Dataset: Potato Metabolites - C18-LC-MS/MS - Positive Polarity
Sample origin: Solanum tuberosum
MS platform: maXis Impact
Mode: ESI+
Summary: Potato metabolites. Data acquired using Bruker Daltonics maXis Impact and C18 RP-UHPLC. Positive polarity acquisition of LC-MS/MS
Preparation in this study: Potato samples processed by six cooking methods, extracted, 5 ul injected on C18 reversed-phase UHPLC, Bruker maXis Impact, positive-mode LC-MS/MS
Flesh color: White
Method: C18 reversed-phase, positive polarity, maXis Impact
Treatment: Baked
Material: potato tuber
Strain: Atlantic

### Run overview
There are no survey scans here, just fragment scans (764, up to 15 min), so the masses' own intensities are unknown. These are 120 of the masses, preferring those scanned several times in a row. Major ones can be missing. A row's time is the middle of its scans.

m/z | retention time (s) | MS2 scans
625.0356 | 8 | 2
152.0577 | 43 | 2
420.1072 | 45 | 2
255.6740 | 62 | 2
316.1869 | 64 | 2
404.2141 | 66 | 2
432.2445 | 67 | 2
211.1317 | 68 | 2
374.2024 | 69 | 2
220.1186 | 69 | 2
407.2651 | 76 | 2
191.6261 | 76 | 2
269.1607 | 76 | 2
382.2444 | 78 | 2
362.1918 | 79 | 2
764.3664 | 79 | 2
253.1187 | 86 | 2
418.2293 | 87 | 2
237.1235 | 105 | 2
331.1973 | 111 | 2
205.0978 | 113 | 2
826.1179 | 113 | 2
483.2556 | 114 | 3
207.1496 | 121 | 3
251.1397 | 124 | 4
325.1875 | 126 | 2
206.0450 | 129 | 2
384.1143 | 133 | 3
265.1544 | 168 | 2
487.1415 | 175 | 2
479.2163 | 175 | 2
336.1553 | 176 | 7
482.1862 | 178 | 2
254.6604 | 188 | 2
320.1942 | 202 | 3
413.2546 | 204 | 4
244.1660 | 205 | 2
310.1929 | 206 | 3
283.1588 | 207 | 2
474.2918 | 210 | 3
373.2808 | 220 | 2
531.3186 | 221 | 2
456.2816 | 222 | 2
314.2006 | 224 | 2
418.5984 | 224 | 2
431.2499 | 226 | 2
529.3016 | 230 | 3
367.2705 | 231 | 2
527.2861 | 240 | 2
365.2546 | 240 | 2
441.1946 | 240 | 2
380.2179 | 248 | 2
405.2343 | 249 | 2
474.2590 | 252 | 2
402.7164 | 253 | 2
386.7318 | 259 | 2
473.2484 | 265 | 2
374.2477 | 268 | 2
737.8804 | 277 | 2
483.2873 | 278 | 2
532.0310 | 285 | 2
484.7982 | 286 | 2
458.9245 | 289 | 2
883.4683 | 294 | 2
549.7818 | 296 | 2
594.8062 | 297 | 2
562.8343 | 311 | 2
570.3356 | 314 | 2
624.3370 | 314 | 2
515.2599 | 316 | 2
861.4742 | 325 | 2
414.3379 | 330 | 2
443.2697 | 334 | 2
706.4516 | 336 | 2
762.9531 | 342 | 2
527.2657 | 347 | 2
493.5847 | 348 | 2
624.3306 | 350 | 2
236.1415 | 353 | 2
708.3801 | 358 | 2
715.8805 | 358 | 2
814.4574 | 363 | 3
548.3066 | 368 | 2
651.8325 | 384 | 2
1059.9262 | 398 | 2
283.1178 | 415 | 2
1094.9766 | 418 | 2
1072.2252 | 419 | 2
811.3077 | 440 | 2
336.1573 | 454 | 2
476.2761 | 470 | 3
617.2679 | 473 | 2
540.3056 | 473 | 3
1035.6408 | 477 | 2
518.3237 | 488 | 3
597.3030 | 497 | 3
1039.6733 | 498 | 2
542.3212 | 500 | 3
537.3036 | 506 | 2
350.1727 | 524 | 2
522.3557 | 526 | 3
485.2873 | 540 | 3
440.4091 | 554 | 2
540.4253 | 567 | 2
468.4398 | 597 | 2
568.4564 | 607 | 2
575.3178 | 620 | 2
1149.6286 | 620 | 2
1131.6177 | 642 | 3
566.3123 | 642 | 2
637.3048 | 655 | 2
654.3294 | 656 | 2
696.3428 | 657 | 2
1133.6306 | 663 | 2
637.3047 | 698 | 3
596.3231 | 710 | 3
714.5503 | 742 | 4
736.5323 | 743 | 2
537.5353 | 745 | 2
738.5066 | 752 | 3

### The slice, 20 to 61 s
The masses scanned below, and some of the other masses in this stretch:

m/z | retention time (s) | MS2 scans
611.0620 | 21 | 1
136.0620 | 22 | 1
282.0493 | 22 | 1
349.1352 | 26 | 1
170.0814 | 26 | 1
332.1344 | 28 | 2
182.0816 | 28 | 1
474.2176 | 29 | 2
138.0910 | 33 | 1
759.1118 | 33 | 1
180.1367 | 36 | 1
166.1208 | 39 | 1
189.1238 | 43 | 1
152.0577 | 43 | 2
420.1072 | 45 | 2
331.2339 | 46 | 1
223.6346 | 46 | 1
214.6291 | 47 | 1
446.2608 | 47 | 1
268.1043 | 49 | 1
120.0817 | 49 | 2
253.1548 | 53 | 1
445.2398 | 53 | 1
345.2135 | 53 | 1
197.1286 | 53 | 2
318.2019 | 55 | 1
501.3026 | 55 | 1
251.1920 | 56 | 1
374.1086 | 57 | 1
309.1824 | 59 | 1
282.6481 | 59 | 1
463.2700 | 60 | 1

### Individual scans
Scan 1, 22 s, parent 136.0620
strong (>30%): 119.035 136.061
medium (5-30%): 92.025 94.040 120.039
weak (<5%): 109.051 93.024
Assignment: The ion is C5H6N5+. Likely class: Imidazopyrimidines.
Fragment ions:
- m/z 92.025 C4H2N3+ (CH4N2 lost)
- m/z 94.040 C4H4N3+ (CH2N2 lost)
- m/z 109.051 C4H5N4+ (HCN lost)
- m/z 119.035 C5H3N4+ (NH3 lost)
- m/z 136.061 C5H6N5+ precursor

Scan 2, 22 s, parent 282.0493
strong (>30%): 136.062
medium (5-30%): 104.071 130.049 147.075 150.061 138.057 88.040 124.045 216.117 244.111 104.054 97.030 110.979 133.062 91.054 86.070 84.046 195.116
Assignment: By mass alone: 147.075 C5H11N2O3+, 104.071 C4H10NO2+, 91.054 C7H7+, 88.040 C3H6NO2+, 84.046 C4H6NO+.

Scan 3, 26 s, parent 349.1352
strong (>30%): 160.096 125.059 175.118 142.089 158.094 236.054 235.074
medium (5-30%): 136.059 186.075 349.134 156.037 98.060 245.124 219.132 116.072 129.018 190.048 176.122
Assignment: C12H21N4O8+; most likely C12H20N4O8 as [M+H]+. No structure assigned. Likely class: Carboxylic acids and derivatives. A better scan would help confirm this.
Fragment ions:
- m/z 98.060 C5H8NO+
- m/z 125.059 C7H9O2+
- m/z 129.018 C5H5O4+
- m/z 160.096 C7H14NO3+
- m/z 175.118 C6H15N4O2+
- m/z 186.075 C8H12NO4+
- m/z 219.132 C9H19N2O4+
- m/z 236.054 C11H10NO5+
- m/z 245.124 C9H17N4O4+
- m/z 349.134 C12H21N4O8+ precursor
Candidates for C12H20N4O8 [M+H]+, with the chance of each:
- N=C(N)NCCCC(NC(=O)C(O)(CC(=O)O)CC(=O)O)C(=O)O (0.21)
- N2-(2-Carboxymethyl-2-hydroxysuccinoyl)arginine, COC(=O)C(O)(CC(=O)O)C(=O)NC(CCCNC(=N)N)C(=O)O (0.05)
- none of these (0.74)

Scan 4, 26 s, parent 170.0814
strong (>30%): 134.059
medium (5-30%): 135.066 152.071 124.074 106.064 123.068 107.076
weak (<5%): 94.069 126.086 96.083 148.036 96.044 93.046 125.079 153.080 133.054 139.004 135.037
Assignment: [M+H]+ of C8H11NO3, probably pyridoxine, Cc1ncc(CO)c(CO)c1O. Likely class: Pyridines and derivatives.
Fragment ions:
- m/z 106.064 C7H8N+ (CH2O2 + H2O lost)
- m/z 134.059 C8H8NO+ (2 H2O lost)
- m/z 152.071 C8H10NO2+ (H2O lost)
Candidates for C8H11NO3 [M+H]+, with the chance of each:
- pyridoxine, Cc1ncc(CO)c(CO)c1O (0.88)
- none of these (0.12)

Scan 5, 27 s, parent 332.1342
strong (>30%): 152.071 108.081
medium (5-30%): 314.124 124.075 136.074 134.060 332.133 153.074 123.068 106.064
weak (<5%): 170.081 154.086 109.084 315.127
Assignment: Tentatively Pyridoxine + O-Hex, Cc1ncc(COC2OC(CO)C(O)C(O)C2O)c(CO)c1O or a related isomer (C14H21NO8, [M+H]+). Likely class: Pyridines and derivatives.
Fragment ions:
- m/z 106.064 C7H8N+
- m/z 108.081 C7H10N+
- m/z 124.075 C7H10NO+
- m/z 134.060 C8H8NO+
- m/z 136.074 C8H10NO+
- m/z 152.071 C8H10NO2+
- m/z 170.081 C8H12NO3+
- m/z 314.124 C14H20NO7+ (H2O lost)
- m/z 332.133 C14H22NO8+ precursor
Candidates for C14H21NO8 [M+H]+, with the chance of each:
- Pyridoxine + O-Hex, Cc1ncc(COC2OC(CO)C(O)C(O)C2O)c(CO)c1O (0.24)
- Cc1ncc(COCC2OC(O)C(O)C(O)C2O)c(CO)c1O (0.06)
- Cc1ncc(COC2(CO)OC(CO)C(O)C2O)c(CO)c1O (0.04)
- none of these (0.66)

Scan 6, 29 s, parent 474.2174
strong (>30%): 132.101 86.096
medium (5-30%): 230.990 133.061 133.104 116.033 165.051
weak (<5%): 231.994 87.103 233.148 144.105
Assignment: By mass alone: 116.033 C4H6NO3+, 86.096 C5H12N+. Possible markers: 86.096 (leucine or isoleucine immonium).

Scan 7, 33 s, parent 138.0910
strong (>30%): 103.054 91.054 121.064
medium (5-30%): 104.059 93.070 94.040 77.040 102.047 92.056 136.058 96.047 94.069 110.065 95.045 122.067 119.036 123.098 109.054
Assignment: The ion is C8H12NO+. Likely class: Benzene and substituted derivatives.
Fragment ions:
- m/z 77.040 C6H5+ (C2H7NO lost)
- m/z 91.054 C7H7+ (CH5NO lost)
- m/z 93.070 C7H9+ (CH3NO lost)
- m/z 103.054 C8H7+ (H2O + NH3 lost)
- m/z 121.064 C8H9O+ (NH3 lost)

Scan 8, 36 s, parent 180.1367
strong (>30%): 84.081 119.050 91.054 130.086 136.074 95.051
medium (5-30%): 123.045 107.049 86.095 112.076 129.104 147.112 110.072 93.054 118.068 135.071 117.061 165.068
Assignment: By mass alone: 91.054 C7H7+, 86.095 C5H12N+, 84.081 C5H10N+. Possible markers: 91.054 (benzyl or tropylium), 86.095 (leucine or isoleucine immonium), 84.081 (lysine or pipecolate immonium).

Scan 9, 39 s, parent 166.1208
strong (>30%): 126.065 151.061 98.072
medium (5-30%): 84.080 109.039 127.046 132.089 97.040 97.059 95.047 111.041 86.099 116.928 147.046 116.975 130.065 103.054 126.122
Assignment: By mass alone: 84.080 C5H10N+. Possible markers: 84.080 (lysine or pipecolate immonium).

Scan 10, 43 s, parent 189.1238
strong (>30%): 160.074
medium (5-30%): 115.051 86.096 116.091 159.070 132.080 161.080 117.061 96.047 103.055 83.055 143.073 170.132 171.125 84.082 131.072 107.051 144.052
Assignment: Ion formula probably C8H17N2O3+. The call may need more than this one scan. Some main peaks are unassigned, so the spectrum may be mixed.

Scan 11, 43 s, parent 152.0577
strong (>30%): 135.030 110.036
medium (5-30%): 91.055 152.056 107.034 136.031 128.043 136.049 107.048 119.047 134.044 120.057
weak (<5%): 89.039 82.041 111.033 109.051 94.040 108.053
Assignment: The ion is C5H6N5O+. Likely class: Imidazopyrimidines.
Fragment ions:
- m/z 107.034 C4H3N4+ (CH3NO lost)
- m/z 110.036 C4H4N3O+ (CH2N2 lost)
- m/z 135.030 C5H3N4O+ (NH3 lost)
- m/z 152.056 C5H6N5O+ precursor

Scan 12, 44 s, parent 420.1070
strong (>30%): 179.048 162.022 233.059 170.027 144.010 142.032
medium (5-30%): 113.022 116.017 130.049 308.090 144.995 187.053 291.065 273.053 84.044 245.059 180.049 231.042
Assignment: C15H22N3O9S+; most likely C15H21N3O9S as [M+H]+. No structure assigned. Likely class: Carboxylic acids and derivatives.
Fragment ions:
- m/z 84.044 C4H6NO+
- m/z 113.022 C5H5O3+
- m/z 116.017 C4H6NOS+
- m/z 130.049 C5H8NO3+
- m/z 142.032 C6H8NOS+
- m/z 144.010 C5H6NO2S+
- m/z 144.995 C5H5O3S+
- m/z 162.022 C5H8NO3S+
- m/z 170.027 C7H8NO2S+
- m/z 233.059 C8H13N2O4S+
- m/z 245.059 C9H13N2O4S+
- m/z 291.065 C10H15N2O6S+
- m/z 308.090 C10H18N3O6S+

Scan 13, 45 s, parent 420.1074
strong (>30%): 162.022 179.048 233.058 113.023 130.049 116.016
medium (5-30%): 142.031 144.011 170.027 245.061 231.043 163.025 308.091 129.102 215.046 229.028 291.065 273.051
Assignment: C15H22N3O9S+; most likely C15H21N3O9S as [M+H]+. No structure assigned. Likely class: Carboxylic acids and derivatives.
Fragment ions:
- m/z 113.023 C5H5O3+
- m/z 116.016 C4H6NOS+
- m/z 130.049 C5H8NO3+
- m/z 142.031 C6H8NOS+
- m/z 144.011 C5H6NO2S+
- m/z 162.022 C5H8NO3S+
- m/z 170.027 C7H8NO2S+
- m/z 215.046 C11H7N2O3+
- m/z 229.028 C8H9N2O4S+
- m/z 231.043 C8H11N2O4S+
- m/z 233.058 C8H13N2O4S+
- m/z 273.051 C13H9N2O5+
- m/z 291.065 C10H15N2O6S+
- m/z 308.091 C10H18N3O6S+

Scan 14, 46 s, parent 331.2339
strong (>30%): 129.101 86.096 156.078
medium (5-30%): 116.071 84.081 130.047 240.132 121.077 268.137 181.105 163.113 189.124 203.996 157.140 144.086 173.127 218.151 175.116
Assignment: The ion is C15H31N4O4+. A better scan would help confirm this.
Fragment ions:
- m/z 84.081 C5H10N+
- m/z 86.096 C5H12N+
- m/z 116.071 C5H10NO2+
- m/z 121.077 C7H9N2+
- m/z 156.078 C6H10N3O2+
- m/z 163.113 C11H15O+
- m/z 189.124 C8H17N2O3+
Candidates for C15H30N4O4 [M+H]+, with the chance of each:
- Ile-Lys-Ala, CCC(C)C(N)C(=O)NC(CCCCN)C(=O)NC(C)C(=O)O (0.12)
- isoleucylalanyllysine, CCC(C)C(N)C(=O)NC(C)C(=O)NC(CCCCN)C(=O)O (0.10)
- Lys-Ala-Ile, CCC(C)C(NC(=O)C(C)NC(=O)C(N)CCCCN)C(=O)O (0.06)
- Lys-Ile-Ala, CCC(C)C(NC(=O)C(N)CCCCN)C(=O)NC(C)C(=O)O (0.05)
- leucylalanyllysine, CC(C)CC(N)C(=O)NC(C)C(=O)NC(CCCCN)C(=O)O (0.04)
- none of these (0.63)

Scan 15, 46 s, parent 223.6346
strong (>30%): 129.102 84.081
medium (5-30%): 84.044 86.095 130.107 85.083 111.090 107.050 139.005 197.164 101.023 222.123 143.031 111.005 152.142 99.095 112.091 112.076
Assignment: Not annotated.

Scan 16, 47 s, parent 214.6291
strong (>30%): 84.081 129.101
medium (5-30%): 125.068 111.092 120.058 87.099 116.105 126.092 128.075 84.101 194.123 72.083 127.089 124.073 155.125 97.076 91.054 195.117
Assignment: No annotation.

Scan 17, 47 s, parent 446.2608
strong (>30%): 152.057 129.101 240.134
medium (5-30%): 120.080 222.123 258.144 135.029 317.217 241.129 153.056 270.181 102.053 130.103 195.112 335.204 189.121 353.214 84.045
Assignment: Precursor loses C5H7NO3 to 317.217. By mass alone: 84.045 C4H6NO+.

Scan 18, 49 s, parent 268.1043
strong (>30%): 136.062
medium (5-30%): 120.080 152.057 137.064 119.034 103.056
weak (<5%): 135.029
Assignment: Tentatively Adenosine, Nc1ncnc2c1ncn2C1OC(CO)C(O)C1O (C10H13N5O4, [M+H]+).
Fragment ions:
- m/z 136.062 C5H6N5+
- m/z 152.057 C5H6N5O+
Candidates for C10H13N5O4 [M+H]+, with the chance of each:
- Adenosine, Nc1ncnc2c1ncn2C1OC(CO)C(O)C1O (0.55)
- none of these (0.45)

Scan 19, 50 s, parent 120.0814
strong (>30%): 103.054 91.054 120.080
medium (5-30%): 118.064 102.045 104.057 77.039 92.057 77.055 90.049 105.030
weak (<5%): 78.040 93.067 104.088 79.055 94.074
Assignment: The ion is C8H10N+. Possibly formed in the source.
Fragment ions:
- m/z 77.039 C6H5+ (C2H5N lost)
- m/z 91.054 C7H7+ (CH3N lost)
- m/z 103.054 C8H7+ (NH3 lost)

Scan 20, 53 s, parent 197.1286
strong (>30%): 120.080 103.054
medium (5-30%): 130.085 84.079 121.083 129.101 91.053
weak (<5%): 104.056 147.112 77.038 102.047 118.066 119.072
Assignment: Tentatively Methyl l-phenylalaninate, COC(=O)C(N)Cc1ccccc1 or a related isomer (C10H13NO2, [M+NH4]+).
Fragment ions:
- m/z 91.053 C7H7+
- m/z 103.054 C8H7+
- m/z 130.085 C6H12NO2+ (C4H5N lost)
- m/z 147.112 C6H15N2O2+ (C4H2 lost)
Candidates for C10H13NO2 [M+NH4]+, with the chance of each:
- Methyl l-phenylalaninate, COC(=O)C(N)Cc1ccccc1 (0.42)
- N-(2-hydroxy-2-phenylethyl)acetamide, CC(=O)NCC(O)c1ccccc1 (0.04)
- none of these (0.54)

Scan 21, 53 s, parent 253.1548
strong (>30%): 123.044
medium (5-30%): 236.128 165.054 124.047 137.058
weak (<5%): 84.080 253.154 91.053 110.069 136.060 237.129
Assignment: [M+H]+ of C13H20N2O3, probably N-(4-aminobutyl)-3-(3,4-dihydroxyphenyl)propanimidic acid, NCCCCNC(=O)CCc1ccc(O)c(O)c1. Likely class: Phenols.
Fragment ions:
- m/z 84.080 C5H10N+
- m/z 123.044 C7H7O2+
- m/z 165.054 C9H9O3+ (C4H12N2 lost)
- m/z 236.128 C13H18NO3+ (NH3 lost)
- m/z 253.154 C13H21N2O3+ precursor
Candidates for C13H20N2O3 [M+H]+, with the chance of each:
- N-(4-aminobutyl)-3-(3,4-dihydroxyphenyl)propanimidic acid, NCCCCNC(=O)CCc1ccc(O)c(O)c1 (0.71)
- none of these (0.29)

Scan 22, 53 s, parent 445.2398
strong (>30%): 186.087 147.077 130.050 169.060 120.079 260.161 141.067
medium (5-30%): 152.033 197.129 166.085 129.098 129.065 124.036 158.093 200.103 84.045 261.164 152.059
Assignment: By mass alone: 84.045 C4H6NO+.

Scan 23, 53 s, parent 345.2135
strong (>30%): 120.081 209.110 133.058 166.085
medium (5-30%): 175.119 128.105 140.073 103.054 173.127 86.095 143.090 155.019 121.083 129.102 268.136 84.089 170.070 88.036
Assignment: Ion formula probably C15H29N4O5+. The call may need more than this one scan.
Fragment ions:
- m/z 86.095 C5H12N+
- m/z 103.054 C8H7+
- m/z 155.019 C4H3N4O3+
- m/z 170.070 C10H8N3+
- m/z 175.119 C6H15N4O2+

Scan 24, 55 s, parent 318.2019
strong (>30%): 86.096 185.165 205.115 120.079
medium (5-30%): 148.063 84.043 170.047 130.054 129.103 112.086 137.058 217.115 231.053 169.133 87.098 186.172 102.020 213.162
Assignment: By mass alone: 102.020 C3H4NO3+, 86.096 C5H12N+. Possible markers: 86.096 (leucine or isoleucine immonium).

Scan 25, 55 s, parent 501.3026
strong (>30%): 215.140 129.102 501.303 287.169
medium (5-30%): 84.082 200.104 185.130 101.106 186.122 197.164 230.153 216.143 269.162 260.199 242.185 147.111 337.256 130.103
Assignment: By mass alone: 101.106 C5H13N2+, 84.082 C5H10N+. Possible markers: 84.082 (lysine or pipecolate immonium).

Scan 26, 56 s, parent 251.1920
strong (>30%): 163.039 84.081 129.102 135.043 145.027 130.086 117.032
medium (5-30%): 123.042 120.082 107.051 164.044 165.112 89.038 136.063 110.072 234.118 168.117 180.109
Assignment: Unknown.

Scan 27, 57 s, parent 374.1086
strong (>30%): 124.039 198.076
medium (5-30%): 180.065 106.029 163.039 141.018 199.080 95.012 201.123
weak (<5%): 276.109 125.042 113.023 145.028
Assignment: C15H20NO10+; most likely C15H19NO10 as [M+H]+. No structure assigned. Likely class: Organooxygen compounds.
Fragment ions:
- m/z 95.012 C5H3O2+
- m/z 106.029 C6H4NO+
- m/z 113.023 C5H5O3+
- m/z 124.039 C6H6NO2+
- m/z 141.018 C6H5O4+
- m/z 163.039 C9H7O3+
- m/z 180.065 C9H10NO3+
- m/z 198.076 C9H12NO4+
- m/z 276.109 C11H18NO7+ (C4H2O3 lost)
Candidates for C15H19NO10 [M+H]+, with the chance of each:
- O=C(OCC(O)COC1OC(C(=O)O)C(O)C(O)C1O)c1cccnc1 (in silico) (0.15)
- O=C(OCC(CO)OC1OC(C(=O)O)C(O)C(O)C1O)c1cccnc1 (in silico) (0.06)
- none of these (0.79)

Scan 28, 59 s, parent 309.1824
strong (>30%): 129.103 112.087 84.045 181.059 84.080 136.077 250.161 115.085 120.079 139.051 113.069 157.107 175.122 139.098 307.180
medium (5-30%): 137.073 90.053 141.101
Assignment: By mass alone: 115.085 C5H11N2O+, 84.080 C5H10N+, 84.045 C4H6NO+. Possible markers: 84.080 (lysine or pipecolate immonium), 84.045 (glutamate or glutamine fragment).

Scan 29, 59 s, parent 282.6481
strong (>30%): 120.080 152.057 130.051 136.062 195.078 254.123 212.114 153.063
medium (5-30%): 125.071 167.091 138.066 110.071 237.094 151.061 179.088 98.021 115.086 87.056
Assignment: Unknown.

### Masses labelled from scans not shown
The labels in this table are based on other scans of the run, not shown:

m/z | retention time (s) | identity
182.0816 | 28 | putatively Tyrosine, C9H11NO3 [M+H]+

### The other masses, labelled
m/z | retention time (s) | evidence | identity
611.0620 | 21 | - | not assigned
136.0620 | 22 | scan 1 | C5H6N5+
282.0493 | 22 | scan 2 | not assigned
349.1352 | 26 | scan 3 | probably C12H20N4O8 [M+H]+
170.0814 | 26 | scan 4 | likely pyridoxine, C8H11NO3 [M+H]+
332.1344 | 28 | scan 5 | tentatively Pyridoxine + O-Hex or an isomer, C14H21NO8 [M+H]+
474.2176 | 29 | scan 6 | not assigned
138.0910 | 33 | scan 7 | C8H12NO+
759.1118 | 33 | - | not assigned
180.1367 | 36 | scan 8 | not assigned
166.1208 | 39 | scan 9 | not assigned
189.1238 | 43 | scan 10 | tentatively C8H17N2O3+ (the spectrum may be mixed)
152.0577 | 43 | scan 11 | C5H6N5O+
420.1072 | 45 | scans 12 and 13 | probably C15H21N3O9S [M+H]+
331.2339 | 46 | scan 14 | probably C15H31N4O4+
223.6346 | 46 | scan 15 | not assigned
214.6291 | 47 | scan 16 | not assigned
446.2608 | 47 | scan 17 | not assigned
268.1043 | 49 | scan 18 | tentatively Adenosine, C10H13N5O4 [M+H]+
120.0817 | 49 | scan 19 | C8H10N+
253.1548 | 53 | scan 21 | likely N-(4-aminobutyl)-3-(3,4-dihydroxyphenyl)propanimidic acid, C13H20N2O3 [M+H]+
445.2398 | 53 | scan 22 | not assigned
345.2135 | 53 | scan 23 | tentatively C15H29N4O5+
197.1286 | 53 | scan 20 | tentatively Methyl l-phenylalaninate or an isomer, C10H13NO2 [M+NH4]+
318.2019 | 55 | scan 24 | not assigned
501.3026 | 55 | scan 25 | not assigned
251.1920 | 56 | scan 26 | not assigned
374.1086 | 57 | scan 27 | probably C15H19NO10 [M+H]+
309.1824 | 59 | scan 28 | not assigned
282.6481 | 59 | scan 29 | not assigned
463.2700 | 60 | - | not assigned